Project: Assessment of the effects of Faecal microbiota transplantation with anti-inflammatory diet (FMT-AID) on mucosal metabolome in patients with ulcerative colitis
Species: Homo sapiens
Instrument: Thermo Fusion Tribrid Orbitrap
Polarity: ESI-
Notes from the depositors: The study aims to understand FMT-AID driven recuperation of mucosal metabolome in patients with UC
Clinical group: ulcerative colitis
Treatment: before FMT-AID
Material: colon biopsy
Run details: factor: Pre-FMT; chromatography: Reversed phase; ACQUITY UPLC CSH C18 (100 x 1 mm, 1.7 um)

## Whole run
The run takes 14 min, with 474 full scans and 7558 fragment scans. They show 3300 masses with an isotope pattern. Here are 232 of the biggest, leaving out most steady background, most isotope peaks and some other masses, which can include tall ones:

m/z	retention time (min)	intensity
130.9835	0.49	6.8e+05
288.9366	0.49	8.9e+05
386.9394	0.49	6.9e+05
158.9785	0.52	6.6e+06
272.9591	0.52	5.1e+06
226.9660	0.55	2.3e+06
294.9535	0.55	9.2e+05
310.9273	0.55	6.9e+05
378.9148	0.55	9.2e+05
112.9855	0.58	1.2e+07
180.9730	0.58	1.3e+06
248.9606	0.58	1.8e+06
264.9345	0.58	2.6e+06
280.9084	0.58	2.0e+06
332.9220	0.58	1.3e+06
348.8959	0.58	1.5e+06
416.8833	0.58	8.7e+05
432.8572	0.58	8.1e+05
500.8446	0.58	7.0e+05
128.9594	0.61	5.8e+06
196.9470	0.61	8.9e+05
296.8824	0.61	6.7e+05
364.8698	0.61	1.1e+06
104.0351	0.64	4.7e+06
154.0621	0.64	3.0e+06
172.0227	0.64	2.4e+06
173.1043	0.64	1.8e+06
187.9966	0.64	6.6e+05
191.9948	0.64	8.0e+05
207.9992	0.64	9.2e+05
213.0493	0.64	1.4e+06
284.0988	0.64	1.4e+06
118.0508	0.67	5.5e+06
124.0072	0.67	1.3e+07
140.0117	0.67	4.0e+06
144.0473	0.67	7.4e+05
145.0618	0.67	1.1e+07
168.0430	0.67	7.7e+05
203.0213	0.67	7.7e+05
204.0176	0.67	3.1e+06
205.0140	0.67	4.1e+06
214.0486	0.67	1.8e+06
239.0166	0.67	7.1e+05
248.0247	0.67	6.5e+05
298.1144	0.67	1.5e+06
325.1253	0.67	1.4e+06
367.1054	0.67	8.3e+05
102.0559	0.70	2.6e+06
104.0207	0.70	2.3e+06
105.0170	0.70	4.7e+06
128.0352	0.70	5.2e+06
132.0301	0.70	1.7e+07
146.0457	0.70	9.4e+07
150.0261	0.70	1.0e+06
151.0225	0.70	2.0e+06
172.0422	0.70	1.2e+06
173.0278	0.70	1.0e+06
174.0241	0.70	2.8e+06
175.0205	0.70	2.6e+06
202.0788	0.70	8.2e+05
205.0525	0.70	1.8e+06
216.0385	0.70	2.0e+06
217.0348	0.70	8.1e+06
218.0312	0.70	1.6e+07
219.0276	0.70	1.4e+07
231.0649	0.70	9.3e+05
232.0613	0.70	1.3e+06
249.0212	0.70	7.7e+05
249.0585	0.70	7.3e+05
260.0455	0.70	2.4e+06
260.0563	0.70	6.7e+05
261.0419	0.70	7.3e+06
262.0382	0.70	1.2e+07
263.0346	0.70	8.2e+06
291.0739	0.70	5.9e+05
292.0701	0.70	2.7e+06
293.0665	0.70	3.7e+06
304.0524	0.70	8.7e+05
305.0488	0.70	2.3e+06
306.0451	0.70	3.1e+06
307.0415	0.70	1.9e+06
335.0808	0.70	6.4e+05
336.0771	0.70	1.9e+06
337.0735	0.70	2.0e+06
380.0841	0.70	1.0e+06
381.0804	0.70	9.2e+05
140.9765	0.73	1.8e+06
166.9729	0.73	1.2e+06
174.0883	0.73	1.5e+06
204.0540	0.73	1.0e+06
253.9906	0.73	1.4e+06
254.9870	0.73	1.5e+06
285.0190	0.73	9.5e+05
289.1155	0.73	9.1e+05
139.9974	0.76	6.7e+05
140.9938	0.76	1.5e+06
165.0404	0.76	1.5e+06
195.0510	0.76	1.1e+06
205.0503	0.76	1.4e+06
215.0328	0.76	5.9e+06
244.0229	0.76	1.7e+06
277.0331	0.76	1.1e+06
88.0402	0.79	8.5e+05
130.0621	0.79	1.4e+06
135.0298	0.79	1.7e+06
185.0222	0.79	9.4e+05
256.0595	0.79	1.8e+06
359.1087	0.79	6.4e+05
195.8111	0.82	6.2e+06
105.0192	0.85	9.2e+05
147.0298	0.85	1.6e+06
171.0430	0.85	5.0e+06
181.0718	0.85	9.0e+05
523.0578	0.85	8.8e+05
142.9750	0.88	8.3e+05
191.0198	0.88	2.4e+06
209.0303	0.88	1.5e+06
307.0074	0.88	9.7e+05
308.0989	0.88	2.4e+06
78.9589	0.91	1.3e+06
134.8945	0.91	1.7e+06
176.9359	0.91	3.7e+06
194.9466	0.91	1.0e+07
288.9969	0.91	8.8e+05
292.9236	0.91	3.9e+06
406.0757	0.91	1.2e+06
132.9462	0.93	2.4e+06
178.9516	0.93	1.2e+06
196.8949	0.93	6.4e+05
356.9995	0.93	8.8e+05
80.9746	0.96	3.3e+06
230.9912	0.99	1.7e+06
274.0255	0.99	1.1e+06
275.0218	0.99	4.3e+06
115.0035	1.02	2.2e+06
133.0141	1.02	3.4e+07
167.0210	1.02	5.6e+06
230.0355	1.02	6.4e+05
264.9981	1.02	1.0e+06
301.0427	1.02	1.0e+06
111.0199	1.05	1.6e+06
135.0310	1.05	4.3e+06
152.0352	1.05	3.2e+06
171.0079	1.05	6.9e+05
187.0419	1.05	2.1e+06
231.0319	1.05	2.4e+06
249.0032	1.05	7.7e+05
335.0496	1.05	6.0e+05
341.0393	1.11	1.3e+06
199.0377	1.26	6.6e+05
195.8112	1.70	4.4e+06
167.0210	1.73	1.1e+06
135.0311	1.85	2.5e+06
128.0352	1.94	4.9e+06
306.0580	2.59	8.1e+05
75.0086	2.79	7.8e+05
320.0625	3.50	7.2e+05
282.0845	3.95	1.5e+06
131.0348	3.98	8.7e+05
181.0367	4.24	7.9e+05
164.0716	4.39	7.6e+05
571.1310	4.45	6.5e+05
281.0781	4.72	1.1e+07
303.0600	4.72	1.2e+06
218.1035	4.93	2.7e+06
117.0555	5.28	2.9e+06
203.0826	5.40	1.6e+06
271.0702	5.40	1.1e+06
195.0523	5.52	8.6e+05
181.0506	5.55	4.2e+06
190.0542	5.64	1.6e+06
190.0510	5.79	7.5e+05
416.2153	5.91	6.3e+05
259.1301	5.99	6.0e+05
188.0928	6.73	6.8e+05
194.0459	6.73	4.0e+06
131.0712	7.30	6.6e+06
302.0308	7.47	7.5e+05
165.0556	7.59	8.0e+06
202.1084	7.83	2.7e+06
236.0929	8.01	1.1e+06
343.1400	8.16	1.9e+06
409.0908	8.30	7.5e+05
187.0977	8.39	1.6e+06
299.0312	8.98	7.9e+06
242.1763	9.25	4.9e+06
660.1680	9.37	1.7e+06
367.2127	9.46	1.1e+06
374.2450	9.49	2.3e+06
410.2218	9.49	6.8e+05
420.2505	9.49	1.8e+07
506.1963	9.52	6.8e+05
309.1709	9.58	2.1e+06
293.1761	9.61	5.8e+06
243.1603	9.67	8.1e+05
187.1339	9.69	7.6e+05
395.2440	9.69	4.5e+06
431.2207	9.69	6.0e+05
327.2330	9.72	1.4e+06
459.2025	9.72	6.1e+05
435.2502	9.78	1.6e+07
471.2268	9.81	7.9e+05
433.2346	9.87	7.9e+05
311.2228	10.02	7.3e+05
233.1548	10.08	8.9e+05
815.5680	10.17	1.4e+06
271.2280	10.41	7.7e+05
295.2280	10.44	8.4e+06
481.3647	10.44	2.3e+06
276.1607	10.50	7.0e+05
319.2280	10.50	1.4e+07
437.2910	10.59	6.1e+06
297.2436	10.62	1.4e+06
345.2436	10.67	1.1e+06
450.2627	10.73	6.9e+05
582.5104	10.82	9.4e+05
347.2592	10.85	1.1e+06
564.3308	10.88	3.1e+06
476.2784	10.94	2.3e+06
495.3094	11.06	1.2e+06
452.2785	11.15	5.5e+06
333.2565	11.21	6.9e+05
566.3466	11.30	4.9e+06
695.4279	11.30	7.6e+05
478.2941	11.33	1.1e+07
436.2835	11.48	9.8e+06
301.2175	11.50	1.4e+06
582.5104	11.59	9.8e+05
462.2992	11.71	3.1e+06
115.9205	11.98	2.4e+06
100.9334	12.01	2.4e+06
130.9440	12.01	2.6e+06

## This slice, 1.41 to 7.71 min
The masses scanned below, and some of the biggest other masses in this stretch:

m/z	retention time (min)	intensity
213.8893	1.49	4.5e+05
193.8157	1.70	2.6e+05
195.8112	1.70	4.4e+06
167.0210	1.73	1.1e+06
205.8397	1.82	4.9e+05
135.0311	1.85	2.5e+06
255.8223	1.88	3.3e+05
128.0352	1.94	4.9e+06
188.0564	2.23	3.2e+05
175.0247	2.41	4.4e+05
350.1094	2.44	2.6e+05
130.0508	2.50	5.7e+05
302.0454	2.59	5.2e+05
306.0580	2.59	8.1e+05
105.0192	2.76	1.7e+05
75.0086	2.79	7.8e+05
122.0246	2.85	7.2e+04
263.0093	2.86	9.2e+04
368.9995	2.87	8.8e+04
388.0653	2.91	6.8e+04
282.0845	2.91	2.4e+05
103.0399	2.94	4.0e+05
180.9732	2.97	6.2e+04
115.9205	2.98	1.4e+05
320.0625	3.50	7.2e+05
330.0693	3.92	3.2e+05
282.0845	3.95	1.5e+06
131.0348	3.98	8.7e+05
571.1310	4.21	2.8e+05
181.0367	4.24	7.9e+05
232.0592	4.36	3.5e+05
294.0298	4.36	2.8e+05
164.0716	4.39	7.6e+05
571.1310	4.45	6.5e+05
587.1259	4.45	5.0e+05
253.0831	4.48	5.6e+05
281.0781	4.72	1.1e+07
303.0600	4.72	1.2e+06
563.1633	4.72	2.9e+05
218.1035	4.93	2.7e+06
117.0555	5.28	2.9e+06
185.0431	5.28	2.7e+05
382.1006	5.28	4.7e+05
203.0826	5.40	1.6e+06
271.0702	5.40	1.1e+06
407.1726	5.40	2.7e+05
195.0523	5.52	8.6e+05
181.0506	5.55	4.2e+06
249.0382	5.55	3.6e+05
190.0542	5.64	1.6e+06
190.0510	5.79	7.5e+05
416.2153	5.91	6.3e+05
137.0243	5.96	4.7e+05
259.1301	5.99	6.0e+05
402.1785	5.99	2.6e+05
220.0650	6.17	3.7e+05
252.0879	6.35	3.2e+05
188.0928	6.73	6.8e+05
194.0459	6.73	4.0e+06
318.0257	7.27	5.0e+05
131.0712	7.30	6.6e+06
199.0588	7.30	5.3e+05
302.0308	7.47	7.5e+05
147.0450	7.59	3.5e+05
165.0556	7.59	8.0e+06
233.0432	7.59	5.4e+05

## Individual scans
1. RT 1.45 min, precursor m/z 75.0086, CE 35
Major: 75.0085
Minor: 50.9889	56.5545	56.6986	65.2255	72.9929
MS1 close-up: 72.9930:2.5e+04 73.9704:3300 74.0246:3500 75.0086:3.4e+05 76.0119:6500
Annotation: Ion C2H3O3-, likely [M-H]- of C2H4O3; structure open.

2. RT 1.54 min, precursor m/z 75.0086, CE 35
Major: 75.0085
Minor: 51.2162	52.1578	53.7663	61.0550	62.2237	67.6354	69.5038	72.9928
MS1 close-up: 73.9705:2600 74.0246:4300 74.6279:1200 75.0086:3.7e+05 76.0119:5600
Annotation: The ion is C2H3O3-. A better scan would help confirm this.

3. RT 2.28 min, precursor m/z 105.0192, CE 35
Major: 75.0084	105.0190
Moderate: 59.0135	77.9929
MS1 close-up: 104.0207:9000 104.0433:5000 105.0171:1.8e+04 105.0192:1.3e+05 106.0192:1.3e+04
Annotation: Precursor loses CH2O to 75.0084, CH2O2 to 59.0135. Best ion formula, uncertain: C3H5O4-. Confidence 0.81.

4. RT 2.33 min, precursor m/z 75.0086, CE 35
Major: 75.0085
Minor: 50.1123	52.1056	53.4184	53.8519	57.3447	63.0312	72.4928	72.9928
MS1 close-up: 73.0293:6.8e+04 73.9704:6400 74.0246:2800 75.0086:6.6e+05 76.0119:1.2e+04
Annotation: The ion is C2H3O3-. A better scan would help confirm this.

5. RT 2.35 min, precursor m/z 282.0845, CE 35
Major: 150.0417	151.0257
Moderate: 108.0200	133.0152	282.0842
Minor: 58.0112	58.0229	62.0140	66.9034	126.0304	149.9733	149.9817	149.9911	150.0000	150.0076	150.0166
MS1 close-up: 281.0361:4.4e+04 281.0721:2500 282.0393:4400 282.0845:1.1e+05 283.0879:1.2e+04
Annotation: Precursor loses C5H8O4 to 150.0417. Likely Guanosine, Nc1nc2c(ncn2C2OC(CO)C(O)C2O)c(=O)[nH]1 (C10H13N5O5, [M-H]-). Confidence 0.77. Likely class: Purine nucleosides.
Candidates for C10H13N5O5 [M-H]-, with the chance of each: Guanosine, Nc1nc2c(ncn2C2OC(CO)C(O)C2O)c(=O)[nH]1: 77%; other: 23%

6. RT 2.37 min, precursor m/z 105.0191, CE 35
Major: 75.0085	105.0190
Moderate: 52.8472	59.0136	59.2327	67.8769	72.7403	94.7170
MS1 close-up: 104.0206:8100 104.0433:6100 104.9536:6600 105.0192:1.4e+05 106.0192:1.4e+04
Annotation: Precursor loses CH2O to 75.0085, CH2O2 to 59.0136. The ion is C3H5O4-. Confidence 0.99. Likely class: Organooxygen compounds.

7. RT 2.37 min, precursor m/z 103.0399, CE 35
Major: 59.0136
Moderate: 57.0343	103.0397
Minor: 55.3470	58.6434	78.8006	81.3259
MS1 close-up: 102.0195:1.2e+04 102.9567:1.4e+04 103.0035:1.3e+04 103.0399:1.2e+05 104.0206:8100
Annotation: Precursor loses CH2O2 to 57.0343. Fragment formulas: 59.0136 C2H3O2-, 57.0343 C3H5O-. The ion is C4H7O3-. Confidence 1.00.

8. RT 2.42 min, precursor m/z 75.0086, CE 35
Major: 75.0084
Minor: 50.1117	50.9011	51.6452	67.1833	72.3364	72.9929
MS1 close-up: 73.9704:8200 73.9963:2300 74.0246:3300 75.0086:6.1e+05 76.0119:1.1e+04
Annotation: The ion is C2H3O3-. A better scan would help confirm this.

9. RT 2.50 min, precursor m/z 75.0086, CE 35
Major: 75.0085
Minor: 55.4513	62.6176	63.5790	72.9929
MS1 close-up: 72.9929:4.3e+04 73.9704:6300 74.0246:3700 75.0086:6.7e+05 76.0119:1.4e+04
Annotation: The ion is C2H3O3-. A better scan would help confirm this.

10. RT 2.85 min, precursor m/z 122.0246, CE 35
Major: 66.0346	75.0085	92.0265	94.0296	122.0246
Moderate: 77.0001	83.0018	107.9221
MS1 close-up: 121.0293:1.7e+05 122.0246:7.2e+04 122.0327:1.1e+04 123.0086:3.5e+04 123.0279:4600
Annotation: Precursor loses CO to 94.0296.

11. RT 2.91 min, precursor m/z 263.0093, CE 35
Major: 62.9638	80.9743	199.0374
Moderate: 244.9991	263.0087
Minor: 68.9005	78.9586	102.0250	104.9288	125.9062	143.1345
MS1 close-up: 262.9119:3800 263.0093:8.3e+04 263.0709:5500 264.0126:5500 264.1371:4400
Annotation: Precursor loses H2O to 244.9991. Assigned ions: 80.9743 H2O3P-, 78.9586 O3P-. Best ion formula, uncertain: C5H13O8P2-. Confidence 0.89.

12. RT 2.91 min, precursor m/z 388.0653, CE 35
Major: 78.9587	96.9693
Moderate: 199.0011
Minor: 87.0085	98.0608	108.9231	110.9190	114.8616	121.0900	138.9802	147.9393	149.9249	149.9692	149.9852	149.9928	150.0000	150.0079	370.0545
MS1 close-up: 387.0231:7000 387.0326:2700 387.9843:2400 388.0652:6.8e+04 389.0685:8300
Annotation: Tentatively 5-N-Acetyl-9-O-phospho-neuraminic acid, CC(=O)NC1C(O)CC(O)(C(=O)O)OC1C(O)C(O)COP(=O)(O)O (C11H20NO12P, [M-H]-). Confidence 0.67. Likely class: Organooxygen compounds.
Candidates for C11H20NO12P [M-H]-, with the chance of each: 5-N-Acetyl-9-O-phospho-neuraminic acid, CC(=O)NC1C(O)CC(O)(C(=O)O)OC1C(O)C(O)COP(=O)(O)O: 67%; CC(=O)NC(C(O)CC(=O)C(=O)O)C(O)C(O)C(O)COP(=O)(O)O: 14%; other: 19%

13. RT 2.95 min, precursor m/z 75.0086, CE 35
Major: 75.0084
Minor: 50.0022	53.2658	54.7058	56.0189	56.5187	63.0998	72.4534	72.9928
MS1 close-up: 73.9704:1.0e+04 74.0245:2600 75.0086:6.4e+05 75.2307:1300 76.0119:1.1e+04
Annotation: The ion is C2H3O3-. A better scan would help confirm this.

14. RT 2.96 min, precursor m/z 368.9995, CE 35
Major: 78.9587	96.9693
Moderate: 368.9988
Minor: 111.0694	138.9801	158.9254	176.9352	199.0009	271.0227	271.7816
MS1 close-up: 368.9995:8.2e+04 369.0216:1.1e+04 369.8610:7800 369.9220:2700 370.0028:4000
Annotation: Ion C7H15O13P2-, likely [M-H]- of C7H16O13P2; structure open. Confidence 0.99. Likely class: Organooxygen compounds.
Candidates for C7H16O13P2 [M-H]-, with the chance of each: sedoheptulose 1,7-bisphosphate, O=C(COP(=O)(O)O)C(O)C(O)C(O)C(O)COP(=O)(O)O: 15%; O=P(O)(O)OCC1OC(O)(COP(=O)(O)O)C(O)C(O)C1O (in silico): 9%; O=C(CO)C(O)C(O)C(O)C(O)COP(=O)(O)OP(=O)(O)O: 6%; glycero-manno-heptose 1,7-bisphosphate, O=P(O)(O)OCC(O)C1OC(OP(=O)(O)O)C(O)C(O)C1O: 4%; other: 66%

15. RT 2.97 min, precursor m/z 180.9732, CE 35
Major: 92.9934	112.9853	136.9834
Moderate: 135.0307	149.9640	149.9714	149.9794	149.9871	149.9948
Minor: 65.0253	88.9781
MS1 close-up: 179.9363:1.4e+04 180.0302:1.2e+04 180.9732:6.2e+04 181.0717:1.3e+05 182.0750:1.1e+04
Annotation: Precursor loses CO2 to 136.9834. Likely Trifluoroacetic acid, O=C(O)C(F)(F)F (C2HF3O2, [M-H+HCOONa]-). Another ion of the same compound would help confirm this. Confidence 0.73. The spectrum may be mixed.

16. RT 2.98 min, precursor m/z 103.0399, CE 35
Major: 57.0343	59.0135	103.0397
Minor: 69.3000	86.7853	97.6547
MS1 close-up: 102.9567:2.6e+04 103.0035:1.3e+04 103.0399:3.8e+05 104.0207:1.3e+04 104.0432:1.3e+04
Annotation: Precursor loses CH2O2 to 57.0343. The ion is C4H7O3-. Confidence 1.00.

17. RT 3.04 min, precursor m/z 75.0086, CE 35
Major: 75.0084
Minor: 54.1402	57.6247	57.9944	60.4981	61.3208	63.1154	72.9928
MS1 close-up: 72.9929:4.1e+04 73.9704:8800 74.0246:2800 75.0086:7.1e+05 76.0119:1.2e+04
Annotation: The ion is C2H3O3-. A better scan would help confirm this.

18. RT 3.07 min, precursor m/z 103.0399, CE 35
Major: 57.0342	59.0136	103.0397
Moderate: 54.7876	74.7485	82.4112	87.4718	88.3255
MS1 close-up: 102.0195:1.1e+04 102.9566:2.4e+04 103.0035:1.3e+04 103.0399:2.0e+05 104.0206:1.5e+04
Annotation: Precursor loses CH2O2 to 57.0342. The ion is C4H7O3-. Confidence 1.00.

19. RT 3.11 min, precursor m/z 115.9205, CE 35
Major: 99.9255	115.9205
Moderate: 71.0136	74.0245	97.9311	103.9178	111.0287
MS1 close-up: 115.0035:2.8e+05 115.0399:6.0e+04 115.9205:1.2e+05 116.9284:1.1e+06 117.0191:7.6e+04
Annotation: Reads as inorganic or metal-containing ion. Confidence 0.80.

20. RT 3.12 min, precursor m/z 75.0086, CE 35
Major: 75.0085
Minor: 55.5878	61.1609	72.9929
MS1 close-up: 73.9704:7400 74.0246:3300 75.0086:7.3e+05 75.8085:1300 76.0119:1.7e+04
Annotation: The ion is C2H3O3-. A better scan would help confirm this.

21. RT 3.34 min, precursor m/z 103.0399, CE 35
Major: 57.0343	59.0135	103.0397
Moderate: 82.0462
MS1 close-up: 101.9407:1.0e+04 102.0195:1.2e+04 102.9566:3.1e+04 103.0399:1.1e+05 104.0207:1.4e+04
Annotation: The ion is C4H7O3-. Confidence 0.98.

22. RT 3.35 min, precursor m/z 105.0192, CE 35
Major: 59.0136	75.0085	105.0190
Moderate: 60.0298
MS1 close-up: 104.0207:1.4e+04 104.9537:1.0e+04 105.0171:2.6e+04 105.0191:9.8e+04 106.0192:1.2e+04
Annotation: Assigned product ions: 75.0085 C2H3O3-, 59.0136 C2H3O2-. The ion is C3H5O4-. Confidence 0.92.

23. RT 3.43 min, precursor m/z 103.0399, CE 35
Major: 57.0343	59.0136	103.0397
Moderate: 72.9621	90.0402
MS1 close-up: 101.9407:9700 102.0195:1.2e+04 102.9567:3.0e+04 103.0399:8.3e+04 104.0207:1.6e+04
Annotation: Fragments: 59.0136 C2H3O2-, 57.0343 C3H5O-. The ion is C4H7O3-. Confidence 0.94.

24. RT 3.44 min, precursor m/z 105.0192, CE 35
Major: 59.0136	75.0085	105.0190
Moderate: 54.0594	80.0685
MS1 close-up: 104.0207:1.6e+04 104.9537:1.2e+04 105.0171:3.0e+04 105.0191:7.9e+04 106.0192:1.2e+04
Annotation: Assigned ions: 75.0085 C2H3O3-, 59.0136 C2H3O2-. The ion is C3H5O4-. Confidence 0.92.

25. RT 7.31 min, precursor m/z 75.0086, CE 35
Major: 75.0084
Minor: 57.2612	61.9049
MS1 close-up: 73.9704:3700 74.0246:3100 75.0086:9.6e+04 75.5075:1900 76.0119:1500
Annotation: The ion is C2H3O3-. A better scan would help confirm this.

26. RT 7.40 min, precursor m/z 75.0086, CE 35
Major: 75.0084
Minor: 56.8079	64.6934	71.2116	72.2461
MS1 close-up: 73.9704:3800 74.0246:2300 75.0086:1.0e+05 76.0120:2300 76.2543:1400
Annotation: The ion is C2H3O3-. A better scan would help confirm this.

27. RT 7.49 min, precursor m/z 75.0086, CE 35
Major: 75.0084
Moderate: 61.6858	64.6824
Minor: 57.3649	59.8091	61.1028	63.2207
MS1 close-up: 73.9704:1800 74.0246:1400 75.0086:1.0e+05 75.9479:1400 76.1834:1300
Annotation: The ion is C2H3O3-. A better scan would help confirm this.

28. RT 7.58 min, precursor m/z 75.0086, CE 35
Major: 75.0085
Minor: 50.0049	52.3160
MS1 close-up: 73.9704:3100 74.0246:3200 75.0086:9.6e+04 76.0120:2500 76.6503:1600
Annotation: The ion is C2H3O3-. A better scan would help confirm this.

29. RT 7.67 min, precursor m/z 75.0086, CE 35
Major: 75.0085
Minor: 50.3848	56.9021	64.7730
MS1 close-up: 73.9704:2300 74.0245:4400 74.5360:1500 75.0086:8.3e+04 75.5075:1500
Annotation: The ion is C2H3O3-. A better scan would help confirm this.

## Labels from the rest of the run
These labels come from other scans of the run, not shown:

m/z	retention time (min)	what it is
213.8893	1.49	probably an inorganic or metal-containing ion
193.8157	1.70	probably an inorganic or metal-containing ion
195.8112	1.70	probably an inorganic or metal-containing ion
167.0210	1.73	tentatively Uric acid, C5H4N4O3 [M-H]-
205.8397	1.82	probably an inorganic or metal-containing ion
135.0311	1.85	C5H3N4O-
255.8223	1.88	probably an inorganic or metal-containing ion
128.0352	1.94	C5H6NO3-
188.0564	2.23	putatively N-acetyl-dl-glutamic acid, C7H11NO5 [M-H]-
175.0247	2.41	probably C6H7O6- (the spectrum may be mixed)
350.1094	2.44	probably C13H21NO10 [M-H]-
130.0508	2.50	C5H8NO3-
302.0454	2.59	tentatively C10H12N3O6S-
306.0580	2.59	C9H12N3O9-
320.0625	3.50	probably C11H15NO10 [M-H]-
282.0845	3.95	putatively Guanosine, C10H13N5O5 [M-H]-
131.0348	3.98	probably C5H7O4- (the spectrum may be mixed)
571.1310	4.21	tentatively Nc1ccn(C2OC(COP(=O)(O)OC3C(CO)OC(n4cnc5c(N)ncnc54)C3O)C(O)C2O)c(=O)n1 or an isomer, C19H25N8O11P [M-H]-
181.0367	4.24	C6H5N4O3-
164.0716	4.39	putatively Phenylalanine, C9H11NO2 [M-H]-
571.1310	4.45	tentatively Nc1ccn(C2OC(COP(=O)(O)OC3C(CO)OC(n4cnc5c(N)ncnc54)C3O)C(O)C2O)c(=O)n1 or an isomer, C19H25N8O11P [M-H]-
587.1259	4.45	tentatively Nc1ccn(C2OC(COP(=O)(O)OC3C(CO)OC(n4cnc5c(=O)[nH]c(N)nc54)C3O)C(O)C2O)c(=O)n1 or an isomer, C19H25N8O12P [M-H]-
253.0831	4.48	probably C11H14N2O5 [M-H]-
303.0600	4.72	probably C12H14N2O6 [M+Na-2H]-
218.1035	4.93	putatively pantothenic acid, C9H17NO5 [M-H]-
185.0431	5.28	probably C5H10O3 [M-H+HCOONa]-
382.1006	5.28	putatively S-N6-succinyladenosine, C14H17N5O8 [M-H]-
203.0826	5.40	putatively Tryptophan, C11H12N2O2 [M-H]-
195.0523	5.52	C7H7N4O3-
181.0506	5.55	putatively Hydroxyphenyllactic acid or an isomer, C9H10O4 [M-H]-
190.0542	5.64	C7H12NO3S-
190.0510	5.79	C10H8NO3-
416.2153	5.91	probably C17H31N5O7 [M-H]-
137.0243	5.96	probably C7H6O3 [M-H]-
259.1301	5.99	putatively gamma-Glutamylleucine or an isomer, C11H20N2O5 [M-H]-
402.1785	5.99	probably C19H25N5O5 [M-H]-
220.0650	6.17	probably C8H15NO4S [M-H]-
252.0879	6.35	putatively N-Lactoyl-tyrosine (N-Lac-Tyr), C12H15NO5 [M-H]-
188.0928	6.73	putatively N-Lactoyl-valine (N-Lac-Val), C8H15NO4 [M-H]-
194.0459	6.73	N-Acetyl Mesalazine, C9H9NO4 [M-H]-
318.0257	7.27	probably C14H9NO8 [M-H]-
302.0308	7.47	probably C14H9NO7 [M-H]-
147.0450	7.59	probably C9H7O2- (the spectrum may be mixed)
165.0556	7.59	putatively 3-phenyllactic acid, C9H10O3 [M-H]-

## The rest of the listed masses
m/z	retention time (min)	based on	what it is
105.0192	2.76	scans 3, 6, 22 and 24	tentatively C3H5O4-
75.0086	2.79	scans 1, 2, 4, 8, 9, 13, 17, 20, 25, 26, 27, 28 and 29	probably C2H4O3 [M-H]-
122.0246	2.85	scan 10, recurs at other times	unlabelled (perhaps background, or a peak's tail)
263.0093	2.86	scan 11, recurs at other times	tentatively C5H13O8P2- (perhaps background, or a peak's tail)
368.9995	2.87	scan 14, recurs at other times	probably C7H16O13P2 [M-H]- (perhaps background, or a peak's tail)
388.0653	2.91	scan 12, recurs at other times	tentatively 5-N-Acetyl-9-O-phospho-neuraminic acid, C11H20NO12P [M-H]- (perhaps background, or a peak's tail)
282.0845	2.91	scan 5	likely Guanosine, C10H13N5O5 [M-H]-
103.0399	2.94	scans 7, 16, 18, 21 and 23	C4H7O3-
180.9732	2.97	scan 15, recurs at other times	likely Trifluoroacetic acid, C2HF3O2 [M-H+HCOONa]- (the spectrum may be mixed), usually a lab contaminant (perhaps background, or a peak's tail)
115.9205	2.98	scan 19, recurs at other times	probably an inorganic or metal-containing ion (perhaps background, or a peak's tail)
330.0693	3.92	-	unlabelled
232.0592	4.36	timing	probably [M-H+HCOONa]- of the molecule that gives 164.0716 (putatively Phenylalanine)
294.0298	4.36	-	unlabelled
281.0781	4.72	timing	probably [M-H]- of the molecule that gives 303.0600 (C12H14N2O6)
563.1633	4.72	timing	probably [2M-H]- of the molecule that gives 303.0600 (C12H14N2O6)
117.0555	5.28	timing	probably [M-H]- of the molecule that gives 185.0431 (C5H10O3)
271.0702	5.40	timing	probably [M-H+HCOONa]- of the molecule that gives 203.0826 (putatively Tryptophan)
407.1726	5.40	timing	probably [2M-H]- of the molecule that gives 203.0826 (putatively Tryptophan)
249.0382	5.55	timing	probably [M-H+HCOONa]- of the molecule that gives 181.0506 (putatively Hydroxyphenyllactic acid or an isomer)
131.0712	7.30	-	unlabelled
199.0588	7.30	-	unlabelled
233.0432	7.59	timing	probably [M-H+HCOONa]- of the molecule that gives 165.0556 (putatively 3-phenyllactic acid)

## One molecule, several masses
- At 4.39 min, 2 masses probably come from one molecule, putatively Phenylalanine (C9H11NO2): 164.0716 [M-H]- and 232.0592 [M-H+HCOONa]-.
- At 4.72 min, 3 masses probably come from one molecule, C12H14N2O6: 303.0600 [M+Na-2H]-, 281.0781 [M-H]- and 563.1633 [2M-H]-.
- At 5.28 min, 2 masses probably come from one molecule, C5H10O3: 185.0431 [M-H+HCOONa]- and 117.0555 [M-H]-.
- At 5.40 min, 3 masses probably come from one molecule, putatively Tryptophan (C11H12N2O2): 203.0826 [M-H]-, 271.0702 [M-H+HCOONa]- and 407.1726 [2M-H]-.
- At 5.55 min, 2 masses probably come from one molecule, putatively Hydroxyphenyllactic acid or an isomer (C9H10O4): 181.0506 [M-H]- and 249.0382 [M-H+HCOONa]-.
- At 7.59 min, 2 masses probably come from one molecule, putatively 3-phenyllactic acid (C9H10O3): 165.0556 [M-H]- and 233.0432 [M-H+HCOONa]-.